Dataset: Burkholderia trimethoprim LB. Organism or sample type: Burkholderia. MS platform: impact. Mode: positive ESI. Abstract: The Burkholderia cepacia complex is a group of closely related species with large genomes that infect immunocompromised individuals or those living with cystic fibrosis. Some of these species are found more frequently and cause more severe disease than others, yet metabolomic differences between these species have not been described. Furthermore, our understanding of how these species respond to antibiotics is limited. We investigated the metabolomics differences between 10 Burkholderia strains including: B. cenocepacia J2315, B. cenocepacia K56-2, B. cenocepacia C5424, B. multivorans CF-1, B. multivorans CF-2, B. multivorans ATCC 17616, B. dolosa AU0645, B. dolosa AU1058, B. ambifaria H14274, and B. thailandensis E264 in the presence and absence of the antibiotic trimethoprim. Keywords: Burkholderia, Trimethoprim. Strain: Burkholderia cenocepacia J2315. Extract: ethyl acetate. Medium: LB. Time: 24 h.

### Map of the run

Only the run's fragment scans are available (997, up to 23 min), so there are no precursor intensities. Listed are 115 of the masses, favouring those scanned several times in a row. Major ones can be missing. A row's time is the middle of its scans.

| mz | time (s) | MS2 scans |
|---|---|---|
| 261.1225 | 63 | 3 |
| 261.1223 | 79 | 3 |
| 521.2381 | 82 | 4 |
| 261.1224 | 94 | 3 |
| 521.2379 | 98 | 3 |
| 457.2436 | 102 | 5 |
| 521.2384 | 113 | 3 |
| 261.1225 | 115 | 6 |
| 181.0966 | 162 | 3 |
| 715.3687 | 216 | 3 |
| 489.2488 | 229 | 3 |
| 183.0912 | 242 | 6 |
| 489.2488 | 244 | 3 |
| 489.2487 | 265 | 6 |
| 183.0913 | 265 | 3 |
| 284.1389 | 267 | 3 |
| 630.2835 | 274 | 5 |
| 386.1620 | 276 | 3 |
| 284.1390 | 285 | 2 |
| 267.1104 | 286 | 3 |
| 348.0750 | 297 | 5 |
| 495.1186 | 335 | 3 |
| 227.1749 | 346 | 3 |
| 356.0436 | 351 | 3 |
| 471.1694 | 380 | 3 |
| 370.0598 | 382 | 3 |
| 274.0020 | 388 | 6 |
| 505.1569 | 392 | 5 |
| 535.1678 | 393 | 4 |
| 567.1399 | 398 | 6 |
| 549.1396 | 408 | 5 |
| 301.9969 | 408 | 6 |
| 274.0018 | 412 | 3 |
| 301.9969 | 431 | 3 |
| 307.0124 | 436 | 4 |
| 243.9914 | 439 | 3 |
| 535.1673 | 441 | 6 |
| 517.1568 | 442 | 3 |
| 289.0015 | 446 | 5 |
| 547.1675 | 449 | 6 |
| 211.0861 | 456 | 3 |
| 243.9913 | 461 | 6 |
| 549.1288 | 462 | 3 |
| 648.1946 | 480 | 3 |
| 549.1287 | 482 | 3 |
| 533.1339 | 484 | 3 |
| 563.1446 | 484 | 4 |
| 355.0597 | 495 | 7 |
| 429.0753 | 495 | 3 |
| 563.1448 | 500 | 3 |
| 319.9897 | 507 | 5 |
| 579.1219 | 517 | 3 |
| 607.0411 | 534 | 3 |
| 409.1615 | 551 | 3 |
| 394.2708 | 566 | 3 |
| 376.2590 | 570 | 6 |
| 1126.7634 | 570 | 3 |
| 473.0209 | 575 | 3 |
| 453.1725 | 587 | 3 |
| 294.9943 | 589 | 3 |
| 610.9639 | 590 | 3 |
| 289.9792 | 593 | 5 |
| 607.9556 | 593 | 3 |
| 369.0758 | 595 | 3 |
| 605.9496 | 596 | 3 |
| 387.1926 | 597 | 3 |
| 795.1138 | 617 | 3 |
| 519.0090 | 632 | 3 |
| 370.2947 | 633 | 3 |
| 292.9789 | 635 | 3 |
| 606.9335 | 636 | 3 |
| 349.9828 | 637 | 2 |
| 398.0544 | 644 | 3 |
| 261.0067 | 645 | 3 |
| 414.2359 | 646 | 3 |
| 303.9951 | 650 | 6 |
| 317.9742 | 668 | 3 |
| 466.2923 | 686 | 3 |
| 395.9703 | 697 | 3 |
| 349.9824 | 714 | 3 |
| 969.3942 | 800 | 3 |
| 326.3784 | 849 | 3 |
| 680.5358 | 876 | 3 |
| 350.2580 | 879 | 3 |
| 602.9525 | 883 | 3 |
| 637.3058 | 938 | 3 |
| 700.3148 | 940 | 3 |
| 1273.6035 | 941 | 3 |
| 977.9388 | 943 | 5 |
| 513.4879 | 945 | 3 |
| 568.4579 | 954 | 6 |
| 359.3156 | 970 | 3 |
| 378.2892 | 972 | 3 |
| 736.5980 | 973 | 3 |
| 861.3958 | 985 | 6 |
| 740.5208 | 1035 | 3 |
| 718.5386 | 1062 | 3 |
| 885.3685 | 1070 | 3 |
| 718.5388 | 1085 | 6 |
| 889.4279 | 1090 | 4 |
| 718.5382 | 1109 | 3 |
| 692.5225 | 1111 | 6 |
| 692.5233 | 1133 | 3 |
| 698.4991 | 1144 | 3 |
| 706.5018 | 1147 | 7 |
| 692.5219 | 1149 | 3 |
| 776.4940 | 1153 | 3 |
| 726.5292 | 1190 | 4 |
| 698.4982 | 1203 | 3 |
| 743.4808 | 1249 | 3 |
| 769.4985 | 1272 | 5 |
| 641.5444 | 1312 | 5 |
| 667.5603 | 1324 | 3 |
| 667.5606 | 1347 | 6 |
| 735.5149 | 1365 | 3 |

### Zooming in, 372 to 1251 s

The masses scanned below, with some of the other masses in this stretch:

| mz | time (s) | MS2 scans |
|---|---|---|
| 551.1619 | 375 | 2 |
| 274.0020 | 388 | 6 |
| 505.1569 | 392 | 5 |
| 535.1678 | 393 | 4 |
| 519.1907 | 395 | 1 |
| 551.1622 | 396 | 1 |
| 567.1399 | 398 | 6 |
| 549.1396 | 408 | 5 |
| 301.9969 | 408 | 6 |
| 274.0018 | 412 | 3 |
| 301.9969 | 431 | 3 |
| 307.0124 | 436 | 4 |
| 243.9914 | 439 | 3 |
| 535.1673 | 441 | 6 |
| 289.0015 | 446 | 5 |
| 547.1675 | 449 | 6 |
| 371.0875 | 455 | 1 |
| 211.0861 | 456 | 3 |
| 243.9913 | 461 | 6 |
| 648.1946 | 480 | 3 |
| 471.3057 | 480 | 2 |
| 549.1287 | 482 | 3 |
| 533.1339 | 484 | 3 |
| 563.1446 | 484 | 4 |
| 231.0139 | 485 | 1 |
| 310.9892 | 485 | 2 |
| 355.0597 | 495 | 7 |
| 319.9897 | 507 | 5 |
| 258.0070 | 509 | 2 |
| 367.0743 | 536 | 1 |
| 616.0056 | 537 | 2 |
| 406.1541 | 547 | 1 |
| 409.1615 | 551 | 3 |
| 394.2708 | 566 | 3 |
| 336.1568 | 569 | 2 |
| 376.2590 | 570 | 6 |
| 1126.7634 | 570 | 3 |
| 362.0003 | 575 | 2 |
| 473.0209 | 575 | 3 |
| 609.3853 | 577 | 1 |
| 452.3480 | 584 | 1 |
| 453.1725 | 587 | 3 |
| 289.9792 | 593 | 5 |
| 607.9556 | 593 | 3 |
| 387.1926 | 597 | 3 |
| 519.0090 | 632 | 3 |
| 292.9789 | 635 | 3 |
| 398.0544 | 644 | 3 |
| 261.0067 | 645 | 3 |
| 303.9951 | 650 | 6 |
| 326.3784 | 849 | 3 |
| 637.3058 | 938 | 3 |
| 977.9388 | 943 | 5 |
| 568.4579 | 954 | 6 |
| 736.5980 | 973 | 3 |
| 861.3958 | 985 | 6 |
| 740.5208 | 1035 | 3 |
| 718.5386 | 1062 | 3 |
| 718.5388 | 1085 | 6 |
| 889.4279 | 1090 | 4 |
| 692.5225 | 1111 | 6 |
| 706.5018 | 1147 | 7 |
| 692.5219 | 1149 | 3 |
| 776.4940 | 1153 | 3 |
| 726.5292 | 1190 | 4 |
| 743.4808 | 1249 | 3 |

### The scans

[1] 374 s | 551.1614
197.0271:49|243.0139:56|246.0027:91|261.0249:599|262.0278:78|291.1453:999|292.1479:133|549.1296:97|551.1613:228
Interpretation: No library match. Formula candidates: C19H35O16S+ 0.24.

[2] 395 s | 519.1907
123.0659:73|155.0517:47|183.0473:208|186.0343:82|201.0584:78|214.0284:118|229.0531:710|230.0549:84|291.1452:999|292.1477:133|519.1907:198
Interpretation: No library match. Formula candidates: C24H31N4O7S+ 0.08.

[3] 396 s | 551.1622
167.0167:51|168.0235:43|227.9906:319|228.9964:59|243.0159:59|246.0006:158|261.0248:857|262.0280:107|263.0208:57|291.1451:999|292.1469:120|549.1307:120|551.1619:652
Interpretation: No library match. Formula candidates: C23H35O11S2+ 0.14.

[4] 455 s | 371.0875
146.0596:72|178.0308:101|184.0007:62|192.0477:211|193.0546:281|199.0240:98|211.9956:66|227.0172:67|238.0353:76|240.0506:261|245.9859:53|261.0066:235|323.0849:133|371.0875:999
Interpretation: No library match. Formula candidates: C16H17F2N2O4S+ 0.09. Losses from the precursor: CH4S to 323.0849.

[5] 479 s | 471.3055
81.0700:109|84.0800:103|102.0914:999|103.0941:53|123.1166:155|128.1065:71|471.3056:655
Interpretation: Tentative composition C24H43N2O7+.
Peak assignments:
- m/z 81.0700 C6H9+
- m/z 84.0800 C5H10N+
- m/z 102.0914 C5H12NO+
- m/z 123.1166 C9H15+
- m/z 128.1065 C7H14NO+
- m/z 471.3056 C24H43N2O7+ (precursor)

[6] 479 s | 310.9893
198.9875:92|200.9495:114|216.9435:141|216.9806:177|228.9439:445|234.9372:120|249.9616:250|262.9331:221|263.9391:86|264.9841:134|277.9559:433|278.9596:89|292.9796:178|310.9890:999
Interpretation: Reads as inorganic or metal-containing ion.

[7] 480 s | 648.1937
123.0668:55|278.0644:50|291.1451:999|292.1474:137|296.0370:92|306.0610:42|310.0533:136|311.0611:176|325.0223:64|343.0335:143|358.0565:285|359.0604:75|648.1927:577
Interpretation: Tentative composition C32H34N5O6S2+.
Peak assignments:
- m/z 123.0668 C5H7N4+
- m/z 648.1927 C32H34N5O6S2+ (precursor)

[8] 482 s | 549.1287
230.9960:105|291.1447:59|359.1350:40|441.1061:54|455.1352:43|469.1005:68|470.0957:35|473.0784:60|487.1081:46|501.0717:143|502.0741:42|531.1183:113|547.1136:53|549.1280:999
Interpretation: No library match. Formula candidates: C23H22FN4O11+ 0.09. Losses from the precursor: H2O to 531.1183.

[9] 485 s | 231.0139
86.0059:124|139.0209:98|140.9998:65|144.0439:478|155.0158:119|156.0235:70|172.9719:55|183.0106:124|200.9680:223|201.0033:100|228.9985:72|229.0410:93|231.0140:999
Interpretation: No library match. No formula scored well. Losses from the precursor: CH2O to 201.0033, CH4S to 183.0106.

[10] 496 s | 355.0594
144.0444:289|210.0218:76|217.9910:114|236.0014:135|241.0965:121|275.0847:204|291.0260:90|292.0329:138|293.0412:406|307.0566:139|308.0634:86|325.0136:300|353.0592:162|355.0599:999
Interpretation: Ion C15H19N2O2S3+, likely [M+H]+ of C15H18N2O2S3; structure open.
Peak assignments:
- m/z 144.0444 C9H6NO+
- m/z 241.0965 C12H19NS2+•
- m/z 275.0847 C14H15N2O2S+ loss of CH4S2
- m/z 291.0260 C13H11N2O2S2+
- m/z 292.0329 C13H12N2O2S2+•
- m/z 293.0412 C13H13N2O2S2+ loss of C2H6S
- m/z 307.0566 C14H15N2O2S2+ loss of CH4S
- m/z 308.0634 C14H16N2O2S2+•
- m/z 325.0136 C13H13N2O2S3+ loss of C2H6
- m/z 355.0599 C15H19N2O2S3+ (precursor)

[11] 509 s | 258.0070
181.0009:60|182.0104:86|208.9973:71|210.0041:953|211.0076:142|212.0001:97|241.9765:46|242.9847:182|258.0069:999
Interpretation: Tentative composition C10H12NOS3+.
Peak assignments:
- m/z 210.0041 C9H8NOS2+ loss of CH4S
- m/z 241.9765 C9H8NOS3+ loss of CH4
- m/z 242.9847 C9H9NOS3+•
- m/z 258.0069 C10H12NOS3+ (precursor)
Chance of each structure for C10H11NOS3 [M+H]+:
- CSc1cc(O)c(SC)c2sc(C)nc12 (in silico) 0.13
- not listed 0.87

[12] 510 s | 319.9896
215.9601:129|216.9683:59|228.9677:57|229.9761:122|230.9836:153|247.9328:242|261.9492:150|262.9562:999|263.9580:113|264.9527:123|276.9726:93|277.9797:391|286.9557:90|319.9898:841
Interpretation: Reads as inorganic or metal-containing ion.

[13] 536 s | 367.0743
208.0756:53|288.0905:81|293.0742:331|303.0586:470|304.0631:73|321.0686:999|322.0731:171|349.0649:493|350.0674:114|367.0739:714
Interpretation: Ion C19H15N2O4S+, likely [M+H]+ of C19H14N2O4S; structure open.
Peak assignments:
- m/z 208.0756 C14H10NO+
- m/z 293.0742 C17H13N2OS+ loss of C2H2O3
- m/z 303.0586 C18H11N2OS+ loss of CH2O2 + H2O
- m/z 321.0686 C18H13N2O2S+ loss of CH2O2
- m/z 349.0649 C19H13N2O3S+ loss of H2O
- m/z 367.0739 C19H15N2O4S+ (precursor)

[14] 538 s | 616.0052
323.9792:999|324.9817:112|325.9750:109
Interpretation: Reads as inorganic or metal-containing ion.

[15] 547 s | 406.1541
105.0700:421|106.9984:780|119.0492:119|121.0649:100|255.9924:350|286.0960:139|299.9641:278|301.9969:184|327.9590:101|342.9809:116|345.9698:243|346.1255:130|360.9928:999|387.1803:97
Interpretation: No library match. No formula scored well. Low-mass fragments fit 121.0649 C8H9O+, 105.0700 C8H9+.

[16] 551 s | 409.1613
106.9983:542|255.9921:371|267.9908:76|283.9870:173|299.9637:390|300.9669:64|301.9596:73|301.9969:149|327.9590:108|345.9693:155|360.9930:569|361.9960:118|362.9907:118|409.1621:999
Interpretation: Tentative composition C22H26NaO6+. This ion alone may not settle the call. Much of the strong signal is not assigned to this ion.

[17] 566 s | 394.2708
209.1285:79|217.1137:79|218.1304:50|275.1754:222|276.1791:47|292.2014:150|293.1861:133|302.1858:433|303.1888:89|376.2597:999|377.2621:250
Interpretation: Ion C21H36N3O4+, likely [M+H]+ of C21H35N3O4; structure open.
Peak assignments:
- m/z 209.1285 C11H17N2O2+
- m/z 275.1754 C16H23N2O2+
- m/z 292.2014 C16H26N3O2+
- m/z 293.1861 C16H25N2O3+
- m/z 302.1858 C19H26O3+•
- m/z 376.2597 C21H34N3O3+ loss of H2O
Chance of each structure for C21H35N3O4 [M+H]+:
- CC(C)(C)C(=O)NCC1OC(Cc2cc(CN3CCCCC3)on2)CCC1O (in silico) 0.10
- not listed 0.90

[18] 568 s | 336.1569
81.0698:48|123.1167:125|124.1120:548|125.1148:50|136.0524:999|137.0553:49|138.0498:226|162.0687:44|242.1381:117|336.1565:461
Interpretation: Tentative composition C19H23NNaO3+. This ion alone may not settle the call.
Peak assignments:
- m/z 81.0698 C6H9+
- m/z 123.1167 C9H15+
- m/z 124.1120 C8H14N+
- m/z 136.0524 C8H8O2+•
- m/z 336.1565 C19H23NNaO3+ (precursor)

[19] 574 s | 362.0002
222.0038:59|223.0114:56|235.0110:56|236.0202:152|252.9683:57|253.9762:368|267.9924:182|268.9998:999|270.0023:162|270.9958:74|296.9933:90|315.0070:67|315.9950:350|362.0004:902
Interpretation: Reads as metal adduct ion.

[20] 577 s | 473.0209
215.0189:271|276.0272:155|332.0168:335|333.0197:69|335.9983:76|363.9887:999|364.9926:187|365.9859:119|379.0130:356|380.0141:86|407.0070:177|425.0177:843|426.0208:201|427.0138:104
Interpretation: Probably not a sample metabolite as such: iron adduct ion, FeC14H20NO12Na+.

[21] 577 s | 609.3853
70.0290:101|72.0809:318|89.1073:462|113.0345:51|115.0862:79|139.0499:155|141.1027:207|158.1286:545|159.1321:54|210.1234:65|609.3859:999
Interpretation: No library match. Formula candidates: C31H53N4O8+ 0.10. Low-mass fragments fit 158.1286 C7H16N3O+, 141.1027 C7H13N2O+, 139.0499 C6H7N2O2+, 115.0862 C5H11N2O+, 113.0345 C4H5N2O2+, 89.1073 C4H13N2+, 72.0809 C4H10N+, 70.0290 C3H4NO+.

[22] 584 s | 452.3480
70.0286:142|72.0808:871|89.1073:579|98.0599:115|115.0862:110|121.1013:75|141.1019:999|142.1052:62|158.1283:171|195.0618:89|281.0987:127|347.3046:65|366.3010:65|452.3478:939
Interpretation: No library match. Formula candidates: C25H46N3O4+ 0.47. Low-mass fragments fit 158.1283 C7H16N3O+, 121.1013 C9H13+, 115.0862 C5H11N2O+, 89.1073 C4H13N2+, 72.0808 C4H10N+, 70.0286 C3H4NO+.

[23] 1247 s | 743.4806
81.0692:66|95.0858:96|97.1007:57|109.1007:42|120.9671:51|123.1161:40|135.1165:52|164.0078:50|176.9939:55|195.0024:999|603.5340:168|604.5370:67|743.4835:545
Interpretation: Tentative composition C38H73NaO10P+.
Peak assignments:
- m/z 81.0692 C6H9+
- m/z 95.0858 C7H11+
- m/z 97.1007 C7H13+
- m/z 109.1007 C8H13+
- m/z 123.1161 C9H15+
- m/z 135.1165 C10H15+
- m/z 195.0024 C3H9NaO6P+
- m/z 603.5340 C37H72NaO4+
- m/z 743.4835 C38H73NaO10P+ (precursor)

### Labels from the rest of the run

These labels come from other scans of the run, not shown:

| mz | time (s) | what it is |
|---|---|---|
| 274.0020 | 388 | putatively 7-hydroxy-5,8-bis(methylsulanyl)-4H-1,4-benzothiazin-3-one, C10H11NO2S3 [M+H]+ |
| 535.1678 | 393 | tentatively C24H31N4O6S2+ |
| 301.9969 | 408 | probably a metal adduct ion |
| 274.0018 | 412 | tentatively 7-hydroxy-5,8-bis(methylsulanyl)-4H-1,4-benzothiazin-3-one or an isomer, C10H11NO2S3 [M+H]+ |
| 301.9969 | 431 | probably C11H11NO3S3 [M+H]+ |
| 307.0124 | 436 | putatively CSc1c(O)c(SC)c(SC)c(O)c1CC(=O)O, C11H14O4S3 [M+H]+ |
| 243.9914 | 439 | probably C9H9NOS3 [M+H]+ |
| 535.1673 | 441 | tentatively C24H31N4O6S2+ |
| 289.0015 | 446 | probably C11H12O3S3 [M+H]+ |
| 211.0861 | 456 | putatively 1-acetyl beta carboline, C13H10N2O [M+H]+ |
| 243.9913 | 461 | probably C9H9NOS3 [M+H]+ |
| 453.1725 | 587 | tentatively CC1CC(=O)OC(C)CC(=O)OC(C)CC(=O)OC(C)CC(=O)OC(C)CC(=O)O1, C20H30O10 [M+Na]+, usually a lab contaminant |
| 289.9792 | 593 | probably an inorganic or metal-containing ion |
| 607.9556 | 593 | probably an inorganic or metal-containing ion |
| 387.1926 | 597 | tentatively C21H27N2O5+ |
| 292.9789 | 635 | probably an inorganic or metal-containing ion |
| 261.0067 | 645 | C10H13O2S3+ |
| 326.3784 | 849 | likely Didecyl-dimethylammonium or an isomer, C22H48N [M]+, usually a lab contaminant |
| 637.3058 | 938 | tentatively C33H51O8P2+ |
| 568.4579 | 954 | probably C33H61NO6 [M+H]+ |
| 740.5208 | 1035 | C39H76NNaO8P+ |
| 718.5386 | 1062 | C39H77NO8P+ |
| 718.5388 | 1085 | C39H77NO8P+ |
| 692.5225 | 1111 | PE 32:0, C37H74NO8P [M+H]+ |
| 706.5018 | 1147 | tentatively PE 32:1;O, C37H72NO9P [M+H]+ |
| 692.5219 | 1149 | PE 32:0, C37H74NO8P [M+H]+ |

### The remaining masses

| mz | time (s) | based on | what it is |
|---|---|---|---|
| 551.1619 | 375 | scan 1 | no label |
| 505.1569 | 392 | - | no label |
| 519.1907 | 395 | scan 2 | no label |
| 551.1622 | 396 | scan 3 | no label |
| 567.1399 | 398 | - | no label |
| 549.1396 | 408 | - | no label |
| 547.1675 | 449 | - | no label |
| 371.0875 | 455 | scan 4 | no label |
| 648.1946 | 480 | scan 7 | tentatively C32H34N5O6S2+ |
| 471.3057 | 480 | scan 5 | tentatively C24H43N2O7+ |
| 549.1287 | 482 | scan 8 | no label |
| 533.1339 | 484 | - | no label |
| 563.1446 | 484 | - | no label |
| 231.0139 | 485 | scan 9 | no label |
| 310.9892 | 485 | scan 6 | probably an inorganic or metal-containing ion |
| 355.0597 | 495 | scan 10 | probably C15H18N2O2S3 [M+H]+ |
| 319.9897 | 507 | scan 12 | probably an inorganic or metal-containing ion |
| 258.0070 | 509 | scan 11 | tentatively C10H12NOS3+ |
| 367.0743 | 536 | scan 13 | probably C19H14N2O4S [M+H]+ |
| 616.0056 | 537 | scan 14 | probably an inorganic or metal-containing ion |
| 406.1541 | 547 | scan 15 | no label |
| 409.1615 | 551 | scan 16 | tentatively C22H26NaO6+ (the spectrum may be mixed) |
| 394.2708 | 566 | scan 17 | probably C21H35N3O4 [M+H]+ |
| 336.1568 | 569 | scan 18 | tentatively C19H23NNaO3+ |
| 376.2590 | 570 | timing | probably [M+H-H2O]+ of the molecule that gives 394.2708 (C21H35N3O4) |
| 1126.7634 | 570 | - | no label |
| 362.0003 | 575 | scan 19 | probably a metal adduct ion |
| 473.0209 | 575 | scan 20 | probably an iron adduct ion |
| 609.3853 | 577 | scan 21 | no label |
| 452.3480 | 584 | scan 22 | no label |
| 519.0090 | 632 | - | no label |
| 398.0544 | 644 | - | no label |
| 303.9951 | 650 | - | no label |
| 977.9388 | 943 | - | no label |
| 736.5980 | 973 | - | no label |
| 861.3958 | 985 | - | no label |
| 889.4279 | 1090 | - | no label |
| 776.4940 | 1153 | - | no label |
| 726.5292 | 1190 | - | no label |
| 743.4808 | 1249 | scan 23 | tentatively C38H73NaO10P+ |

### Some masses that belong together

- At 566 s, 2 masses probably come from one molecule, C21H35N3O4: 394.2708 [M+H]+ and 376.2590 [M+H-H2O]+.